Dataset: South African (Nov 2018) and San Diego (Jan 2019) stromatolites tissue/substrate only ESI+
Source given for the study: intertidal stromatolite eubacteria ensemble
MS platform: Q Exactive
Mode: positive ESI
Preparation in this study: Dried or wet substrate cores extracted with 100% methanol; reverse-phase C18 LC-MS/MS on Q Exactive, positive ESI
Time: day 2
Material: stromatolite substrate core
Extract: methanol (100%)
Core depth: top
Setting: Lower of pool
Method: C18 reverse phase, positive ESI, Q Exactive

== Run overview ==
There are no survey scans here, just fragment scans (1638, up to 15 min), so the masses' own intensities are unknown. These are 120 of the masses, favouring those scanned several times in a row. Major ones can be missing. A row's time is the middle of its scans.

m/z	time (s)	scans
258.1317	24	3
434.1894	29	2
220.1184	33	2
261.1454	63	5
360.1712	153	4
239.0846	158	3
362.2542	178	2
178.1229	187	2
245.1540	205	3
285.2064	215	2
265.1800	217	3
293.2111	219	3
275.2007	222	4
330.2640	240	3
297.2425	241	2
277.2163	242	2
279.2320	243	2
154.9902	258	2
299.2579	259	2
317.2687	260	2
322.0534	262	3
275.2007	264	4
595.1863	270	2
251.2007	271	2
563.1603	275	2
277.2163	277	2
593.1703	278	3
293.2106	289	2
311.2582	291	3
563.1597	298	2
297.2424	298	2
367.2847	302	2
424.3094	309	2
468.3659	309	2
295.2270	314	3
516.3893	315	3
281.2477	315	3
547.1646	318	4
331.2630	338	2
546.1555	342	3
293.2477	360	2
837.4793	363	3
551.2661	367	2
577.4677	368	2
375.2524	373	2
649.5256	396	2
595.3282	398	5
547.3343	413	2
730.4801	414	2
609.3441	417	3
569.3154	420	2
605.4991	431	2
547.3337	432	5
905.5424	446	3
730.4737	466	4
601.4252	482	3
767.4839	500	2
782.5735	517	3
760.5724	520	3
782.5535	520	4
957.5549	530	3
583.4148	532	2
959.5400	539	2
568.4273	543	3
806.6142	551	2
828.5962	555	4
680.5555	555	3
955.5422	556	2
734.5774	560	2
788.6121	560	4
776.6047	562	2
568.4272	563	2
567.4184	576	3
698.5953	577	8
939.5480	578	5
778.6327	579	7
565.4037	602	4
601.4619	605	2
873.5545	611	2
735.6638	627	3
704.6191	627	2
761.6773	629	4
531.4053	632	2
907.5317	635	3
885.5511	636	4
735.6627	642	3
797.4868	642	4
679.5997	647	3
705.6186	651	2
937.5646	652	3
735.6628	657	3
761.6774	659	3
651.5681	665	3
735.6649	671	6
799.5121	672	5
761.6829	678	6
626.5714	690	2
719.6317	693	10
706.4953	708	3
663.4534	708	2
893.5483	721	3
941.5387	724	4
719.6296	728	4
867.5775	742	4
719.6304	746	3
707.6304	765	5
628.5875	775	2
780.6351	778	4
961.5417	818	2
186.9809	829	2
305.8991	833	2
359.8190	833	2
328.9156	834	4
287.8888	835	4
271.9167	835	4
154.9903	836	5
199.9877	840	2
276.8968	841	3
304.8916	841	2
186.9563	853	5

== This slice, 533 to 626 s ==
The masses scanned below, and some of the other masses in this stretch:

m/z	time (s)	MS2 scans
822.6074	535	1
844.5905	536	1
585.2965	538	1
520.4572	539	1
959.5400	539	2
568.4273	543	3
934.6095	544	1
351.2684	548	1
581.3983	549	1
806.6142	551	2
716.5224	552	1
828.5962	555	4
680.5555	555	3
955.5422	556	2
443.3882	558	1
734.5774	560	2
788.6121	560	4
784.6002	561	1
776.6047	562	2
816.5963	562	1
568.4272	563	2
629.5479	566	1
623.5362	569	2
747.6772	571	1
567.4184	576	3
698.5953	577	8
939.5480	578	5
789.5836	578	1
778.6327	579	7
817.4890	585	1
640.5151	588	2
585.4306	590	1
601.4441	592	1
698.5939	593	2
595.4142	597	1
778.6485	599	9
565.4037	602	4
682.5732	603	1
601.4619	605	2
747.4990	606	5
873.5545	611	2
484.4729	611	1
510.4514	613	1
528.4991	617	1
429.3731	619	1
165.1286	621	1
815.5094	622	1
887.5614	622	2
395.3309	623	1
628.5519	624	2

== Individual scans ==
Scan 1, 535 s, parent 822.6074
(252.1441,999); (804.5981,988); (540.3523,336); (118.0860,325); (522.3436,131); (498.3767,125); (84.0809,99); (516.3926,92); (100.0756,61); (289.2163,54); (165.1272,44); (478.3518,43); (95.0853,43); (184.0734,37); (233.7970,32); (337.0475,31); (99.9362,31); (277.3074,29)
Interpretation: Mass differences fit H2O to 804.5981. Small ions: 118.0860 C5H12NO2+, 100.0756 C5H10NO+, 84.0809 C5H10N+. No confident formula. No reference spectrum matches.

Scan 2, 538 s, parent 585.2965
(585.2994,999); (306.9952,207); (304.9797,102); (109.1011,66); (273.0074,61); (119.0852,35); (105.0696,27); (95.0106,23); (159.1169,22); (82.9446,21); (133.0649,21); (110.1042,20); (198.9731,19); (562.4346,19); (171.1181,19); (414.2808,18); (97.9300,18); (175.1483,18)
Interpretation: Small ions: 159.1169 C12H15+, 119.0852 C9H11+, 109.1011 C8H13+, 105.0696 C8H9+. No confident formula. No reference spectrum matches.

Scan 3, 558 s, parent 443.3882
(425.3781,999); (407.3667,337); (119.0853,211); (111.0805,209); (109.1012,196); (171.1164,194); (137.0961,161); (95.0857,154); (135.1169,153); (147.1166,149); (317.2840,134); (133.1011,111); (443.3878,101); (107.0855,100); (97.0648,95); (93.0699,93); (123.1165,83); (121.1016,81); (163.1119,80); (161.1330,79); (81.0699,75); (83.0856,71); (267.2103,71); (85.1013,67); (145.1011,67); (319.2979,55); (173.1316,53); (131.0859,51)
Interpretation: Likely formula C30H50O2 ([M+H]+, ion C30H51O2+). (p = 0.75). Likely class: Steroids and steroid derivatives.
Annotated peaks: 81.0699: C6H9+; 83.0856: C6H11+; 85.1013: C6H13+; 93.0699: C7H9+; 95.0857: C7H11+; 97.0648: C6H9O+; 107.0855: C8H11+; 109.1012: C8H13+; 111.0805: C7H11O+; 119.0853: C9H11+; 121.1016: C9H13+; 123.1165: C9H15+; 131.0859: C10H11+; 133.1011: C10H13+; 135.1169: C10H15+; 137.0961: C9H13O+; 145.1011: C11H13+; 147.1166: C11H15+; 161.1330: C12H17+; 163.1119: C11H15O+; 171.1164: C13H15+; 173.1316: C13H17+; 317.2840: C22H37O+; 407.3667: C30H47+ loss of 2 H2O; 425.3781: C30H49O+ loss of H2O; 443.3878: C30H51O2+ precursor

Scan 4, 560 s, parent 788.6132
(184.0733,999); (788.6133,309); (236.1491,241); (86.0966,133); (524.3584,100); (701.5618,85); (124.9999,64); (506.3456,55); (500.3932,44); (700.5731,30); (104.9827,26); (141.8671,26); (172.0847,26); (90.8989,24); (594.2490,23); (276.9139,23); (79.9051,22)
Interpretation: [M+H]+ of PC 36:1, C44H86NO8P (rule-based lipid annotation).
Annotated peaks: 86.0966: C5H12N+; 124.9999: C2H6O4P+; 184.0733: C5H15NO4P+; 236.1491: C10H22NO5+; 788.6133: C44H87NO8P+ precursor

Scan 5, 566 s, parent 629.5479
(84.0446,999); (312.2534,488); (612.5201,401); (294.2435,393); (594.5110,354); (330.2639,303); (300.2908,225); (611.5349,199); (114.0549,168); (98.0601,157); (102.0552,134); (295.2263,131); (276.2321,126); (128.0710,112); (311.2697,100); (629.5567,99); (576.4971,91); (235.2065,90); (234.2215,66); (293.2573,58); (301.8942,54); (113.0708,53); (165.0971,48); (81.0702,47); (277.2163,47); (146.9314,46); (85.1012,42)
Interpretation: Likely formula C36H72N2O6 ([M+H]+, ion C36H73N2O6+). (p = 0.76).
Annotated peaks: 81.0702: C6H9+; 84.0446: C4H6NO+; 85.1012: C6H13+; 98.0601: C5H8NO+; 102.0552: C4H8NO2+; 113.0708: C5H9N2O+; 114.0549: C5H8NO2+; 128.0710: C6H10NO2+; 234.2215: C16H28N+; 235.2065: C16H27O+; 276.2321: C18H30NO+; 277.2163: C18H29O2+; 294.2435: C18H32NO2+; 295.2263: C18H31O3+; 300.2908: C18H38NO2+; 311.2697: C18H35N2O2+; 312.2534: C18H34NO3+; 330.2639: C18H36NO4+; 576.4971: C36H66NO4+ loss of 2 H2O + NH3; 594.5110: C36H68NO5+ loss of H2O + NH3; 611.5349: C36H71N2O5+ loss of H2O; 612.5201: C36H70NO6+ loss of NH3

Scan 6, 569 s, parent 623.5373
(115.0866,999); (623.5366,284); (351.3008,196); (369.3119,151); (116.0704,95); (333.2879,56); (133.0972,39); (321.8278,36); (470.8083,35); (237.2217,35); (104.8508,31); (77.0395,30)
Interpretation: Likely formula C37H70N2O5 ([M+H]+, ion C37H71N2O5+). (p = 0.98). Likely class: Carboxylic acids and derivatives.
Annotated peaks: 115.0866: C5H11N2O+; 116.0704: C5H10NO2+; 351.3008: C21H39N2O2+; 369.3119: C21H41N2O3+; 623.5366: C37H71N2O5+ precursor

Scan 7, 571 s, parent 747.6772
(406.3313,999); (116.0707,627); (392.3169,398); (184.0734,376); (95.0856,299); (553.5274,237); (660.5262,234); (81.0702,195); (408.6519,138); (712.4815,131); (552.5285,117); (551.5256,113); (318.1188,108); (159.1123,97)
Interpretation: Small ions: 116.0707 C5H10NO2+, 95.0856 C7H11+, 81.0702 C6H9+. No confident formula. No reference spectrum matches.

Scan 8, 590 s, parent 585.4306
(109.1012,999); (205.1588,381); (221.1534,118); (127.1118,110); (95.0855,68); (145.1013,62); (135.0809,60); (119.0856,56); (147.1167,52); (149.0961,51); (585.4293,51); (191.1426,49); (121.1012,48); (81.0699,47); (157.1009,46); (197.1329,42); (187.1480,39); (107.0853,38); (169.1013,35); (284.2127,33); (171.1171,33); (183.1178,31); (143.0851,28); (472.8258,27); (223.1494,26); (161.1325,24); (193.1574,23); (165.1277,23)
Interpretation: The ion is C40H57O3+. (p = 0.99). Likely class: Prenol lipids.
Annotated peaks: 81.0699: C6H9+; 95.0855: C7H11+; 109.1012: C8H13+; 119.0856: C9H11+; 121.1012: C9H13+; 127.1118: C8H15O+; 135.0809: C9H11O+; 145.1013: C11H13+; 147.1167: C11H15+; 149.0961: C10H13O+; 157.1009: C12H13+; 191.1426: C13H19O+; 197.1329: C15H17+; 205.1588: C14H21O+; 221.1534: C14H21O2+; 585.4293: C40H57O3+ precursor

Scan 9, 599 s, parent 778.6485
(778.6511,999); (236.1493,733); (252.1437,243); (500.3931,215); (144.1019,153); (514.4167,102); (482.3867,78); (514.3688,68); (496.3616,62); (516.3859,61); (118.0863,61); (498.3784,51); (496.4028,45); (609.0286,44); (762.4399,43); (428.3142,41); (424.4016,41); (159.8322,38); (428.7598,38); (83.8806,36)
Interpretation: Small ions: 144.1019 C7H14NO2+, 118.0863 C5H12NO2+. No confident formula. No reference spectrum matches.

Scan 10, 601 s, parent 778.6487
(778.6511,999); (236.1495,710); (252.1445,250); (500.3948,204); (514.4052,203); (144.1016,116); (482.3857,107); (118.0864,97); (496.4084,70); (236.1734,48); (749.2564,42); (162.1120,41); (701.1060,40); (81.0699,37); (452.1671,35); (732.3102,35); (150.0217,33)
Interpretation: Small ions: 144.1016 C7H14NO2+, 118.0864 C5H12NO2+, 81.0699 C6H9+. No confident formula. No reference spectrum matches.

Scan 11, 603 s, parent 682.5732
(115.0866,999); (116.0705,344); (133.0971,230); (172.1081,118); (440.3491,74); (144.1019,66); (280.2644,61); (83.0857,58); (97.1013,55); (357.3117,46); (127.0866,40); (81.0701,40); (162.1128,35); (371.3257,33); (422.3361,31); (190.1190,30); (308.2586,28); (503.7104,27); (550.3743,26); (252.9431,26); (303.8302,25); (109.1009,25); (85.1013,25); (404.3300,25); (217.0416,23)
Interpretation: Likely formula C39H75N3O6 ([M+H]+, ion C39H76N3O6+). (p = 0.90). Likely class: Carboxylic acids and derivatives.
Annotated peaks: 83.0857: C6H11+; 97.1013: C7H13+; 115.0866: C5H11N2O+; 116.0705: C5H10NO2+; 133.0971: C5H13N2O2+; 144.1019: C7H14NO2+; 172.1081: C7H14N3O2+; 280.2644: C18H34NO+; 357.3117: C20H41N2O3+; 440.3491: C24H46N3O4+
Candidates for C39H75N3O6 [M+H]+, with the chance of each: CC(C)CCCCCCCCCCCC(=O)OC(CCCCCCCCCCCC(C)C)CC(=O)NCC(=O)NC(CCCN)C(=O)O (in silico) 21%; something else 79%

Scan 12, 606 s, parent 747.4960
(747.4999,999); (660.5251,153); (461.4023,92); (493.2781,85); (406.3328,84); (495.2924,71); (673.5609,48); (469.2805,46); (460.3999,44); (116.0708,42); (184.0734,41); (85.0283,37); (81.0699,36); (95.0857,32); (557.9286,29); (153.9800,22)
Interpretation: Small ions: 116.0708 C5H10NO2+, 95.0857 C7H11+, 85.0283 C4H5O2+, 81.0699 C6H9+. No confident formula. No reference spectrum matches.

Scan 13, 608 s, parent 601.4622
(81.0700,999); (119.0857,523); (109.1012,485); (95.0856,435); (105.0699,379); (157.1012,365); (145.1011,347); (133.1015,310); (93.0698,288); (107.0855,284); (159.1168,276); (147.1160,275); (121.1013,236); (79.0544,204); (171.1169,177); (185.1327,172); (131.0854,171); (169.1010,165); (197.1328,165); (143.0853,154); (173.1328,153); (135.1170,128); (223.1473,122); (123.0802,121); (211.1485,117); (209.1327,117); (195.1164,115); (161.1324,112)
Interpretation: Ranked ion formulas (unconfirmed): C41H61O3+ 0.79. The first would be C41H60O3 as [M+H]+. Under C41H61O3+: peaks explained: 223.1473 C17H19+, 211.1485 C16H19+, 209.1327 C16H17+, 197.1328 C15H17+, 195.1164 C15H15+, 185.1327 C14H17+, 173.1328 C13H17+, 171.1169 C13H15+, 169.1010 C13H13+, 161.1324 C12H17+, 159.1168 C12H15+, 157.1012 C12H13+, 147.1160 C11H15+, 145.1011 C11H13+, 143.0853 C11H11+, 135.1170 C10H15+, 133.1015 C10H13+, 131.0854 C10H11+, 123.0802 C8H11O+, 121.1013 C9H13+, 119.0857 C9H11+, 109.1012 C8H13+, 107.0855 C8H11+, 105.0699 C8H9+, 95.0856 C7H11+, 93.0698 C7H9+, 81.0700 C6H9+, 79.0544 C6H7+. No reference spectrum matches.

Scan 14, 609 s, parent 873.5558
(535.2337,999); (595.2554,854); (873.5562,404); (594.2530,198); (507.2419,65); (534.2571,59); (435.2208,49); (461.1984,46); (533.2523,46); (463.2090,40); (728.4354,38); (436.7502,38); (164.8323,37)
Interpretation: Likely formula C54H72N4O6 ([M+H]+, ion C54H73N4O6+). (p = 0.83). Likely class: Tetrapyrroles and derivatives.
Annotated peaks: 535.2337: C32H31N4O4+; 595.2554: C34H35N4O6+; 873.5562: C54H73N4O6+ precursor

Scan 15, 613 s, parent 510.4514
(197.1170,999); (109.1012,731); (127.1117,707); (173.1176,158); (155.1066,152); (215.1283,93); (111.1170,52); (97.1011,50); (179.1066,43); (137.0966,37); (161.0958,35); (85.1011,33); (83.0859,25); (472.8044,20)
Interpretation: Precursor ion composition C31H60NO4+; no structure assigned.
Annotated peaks: 97.1011: C7H13+; 109.1012: C8H13+; 111.1170: C8H15+; 127.1117: C8H15O+; 155.1066: C9H15O2+; 173.1176: C9H17O3+; 179.1066: C11H15O2+; 197.1170: C11H17O3+; 215.1283: C11H19O4+

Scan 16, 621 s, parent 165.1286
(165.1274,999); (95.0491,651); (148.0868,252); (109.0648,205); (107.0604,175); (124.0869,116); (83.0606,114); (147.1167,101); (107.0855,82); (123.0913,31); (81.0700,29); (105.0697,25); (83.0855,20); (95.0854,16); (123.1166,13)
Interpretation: Small ions: 147.1167 C11H15+, 109.0648 C7H9O+, 107.0855 C8H11+, 95.0491 C6H7O+. No confident formula. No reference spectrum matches.

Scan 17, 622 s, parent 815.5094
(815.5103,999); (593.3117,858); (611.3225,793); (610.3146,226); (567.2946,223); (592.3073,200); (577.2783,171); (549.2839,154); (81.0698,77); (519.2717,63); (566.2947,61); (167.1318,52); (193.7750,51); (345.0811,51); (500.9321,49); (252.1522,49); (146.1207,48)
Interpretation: Likely formula C51H66N4O5 ([M+H]+, ion C51H67N4O5+). (p = 0.85). Likely class: Tetrapyrroles and derivatives.
Annotated peaks: 81.0698: C6H9+; 549.2839: C34H37N4O3+; 567.2946: C34H39N4O4+; 592.3073: C38H42NO5+; 593.3117: C36H41N4O4+; 610.3146: C36H42N4O5+•; 611.3225: C36H43N4O5+; 815.5103: C51H67N4O5+ precursor

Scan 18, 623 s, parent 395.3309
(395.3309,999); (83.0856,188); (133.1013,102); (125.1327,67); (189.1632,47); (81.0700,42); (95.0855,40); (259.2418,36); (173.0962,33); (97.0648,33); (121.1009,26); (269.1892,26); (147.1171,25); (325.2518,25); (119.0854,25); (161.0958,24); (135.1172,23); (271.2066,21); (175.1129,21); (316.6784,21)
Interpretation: The ion is C28H43O+. (p = 1.00). Likely class: Steroids and steroid derivatives.
Annotated peaks: 81.0700: C6H9+; 83.0856: C6H11+; 95.0855: C7H11+; 97.0648: C6H9O+; 119.0854: C9H11+; 121.1009: C9H13+; 125.1327: C9H17+; 133.1013: C10H13+; 135.1172: C10H15+; 147.1171: C11H15+; 161.0958: C11H13O+; 173.0962: C12H13O+; 189.1632: C14H21+; 259.2418: C19H31+; 269.1892: C19H25O+; 271.2066: C19H27O+; 325.2518: C23H33O+ loss of C5H10; 395.3309: C28H43O+ precursor

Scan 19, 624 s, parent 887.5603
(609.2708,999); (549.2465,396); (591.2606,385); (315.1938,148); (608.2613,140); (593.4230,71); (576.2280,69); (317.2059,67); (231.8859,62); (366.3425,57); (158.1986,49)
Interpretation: Tentative composition C55H73N4O6+. What was isolated is the M+2 isotope of that ion. (p = 0.61)

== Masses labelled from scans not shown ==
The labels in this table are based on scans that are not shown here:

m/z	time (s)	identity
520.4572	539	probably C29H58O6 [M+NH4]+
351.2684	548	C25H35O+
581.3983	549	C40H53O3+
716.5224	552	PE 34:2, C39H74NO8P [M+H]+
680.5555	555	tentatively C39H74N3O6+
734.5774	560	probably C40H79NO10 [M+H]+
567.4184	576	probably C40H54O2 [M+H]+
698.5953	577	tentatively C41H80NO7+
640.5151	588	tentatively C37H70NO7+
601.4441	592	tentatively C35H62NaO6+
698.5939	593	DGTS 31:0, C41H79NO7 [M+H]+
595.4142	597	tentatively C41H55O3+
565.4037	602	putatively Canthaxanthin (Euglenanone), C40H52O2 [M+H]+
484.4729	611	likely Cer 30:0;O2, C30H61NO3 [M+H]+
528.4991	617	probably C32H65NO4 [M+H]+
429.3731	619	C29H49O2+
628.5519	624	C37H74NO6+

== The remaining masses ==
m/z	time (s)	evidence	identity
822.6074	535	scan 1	unassigned
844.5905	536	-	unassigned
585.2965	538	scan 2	unassigned
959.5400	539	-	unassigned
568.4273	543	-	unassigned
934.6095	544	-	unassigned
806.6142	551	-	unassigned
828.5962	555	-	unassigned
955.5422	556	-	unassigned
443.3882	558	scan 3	probably C30H50O2 [M+H]+
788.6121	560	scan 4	PC 36:1, C44H86NO8P [M+H]+
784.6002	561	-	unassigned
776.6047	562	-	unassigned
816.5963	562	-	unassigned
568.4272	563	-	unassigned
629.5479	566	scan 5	probably C36H72N2O6 [M+H]+
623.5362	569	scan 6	probably C37H70N2O5 [M+H]+
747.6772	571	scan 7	unassigned
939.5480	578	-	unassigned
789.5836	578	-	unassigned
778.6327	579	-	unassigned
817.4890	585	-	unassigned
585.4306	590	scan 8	C40H57O3+
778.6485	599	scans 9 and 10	unassigned
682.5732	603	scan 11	probably C39H75N3O6 [M+H]+
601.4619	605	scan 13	unassigned
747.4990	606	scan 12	unassigned
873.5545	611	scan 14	probably C54H72N4O6 [M+H]+
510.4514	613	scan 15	C31H60NO4+
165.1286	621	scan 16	unassigned
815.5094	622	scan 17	probably C51H66N4O5 [M+H]+
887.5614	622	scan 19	perhaps an isotope peak of C55H73N4O6+
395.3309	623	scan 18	C28H43O+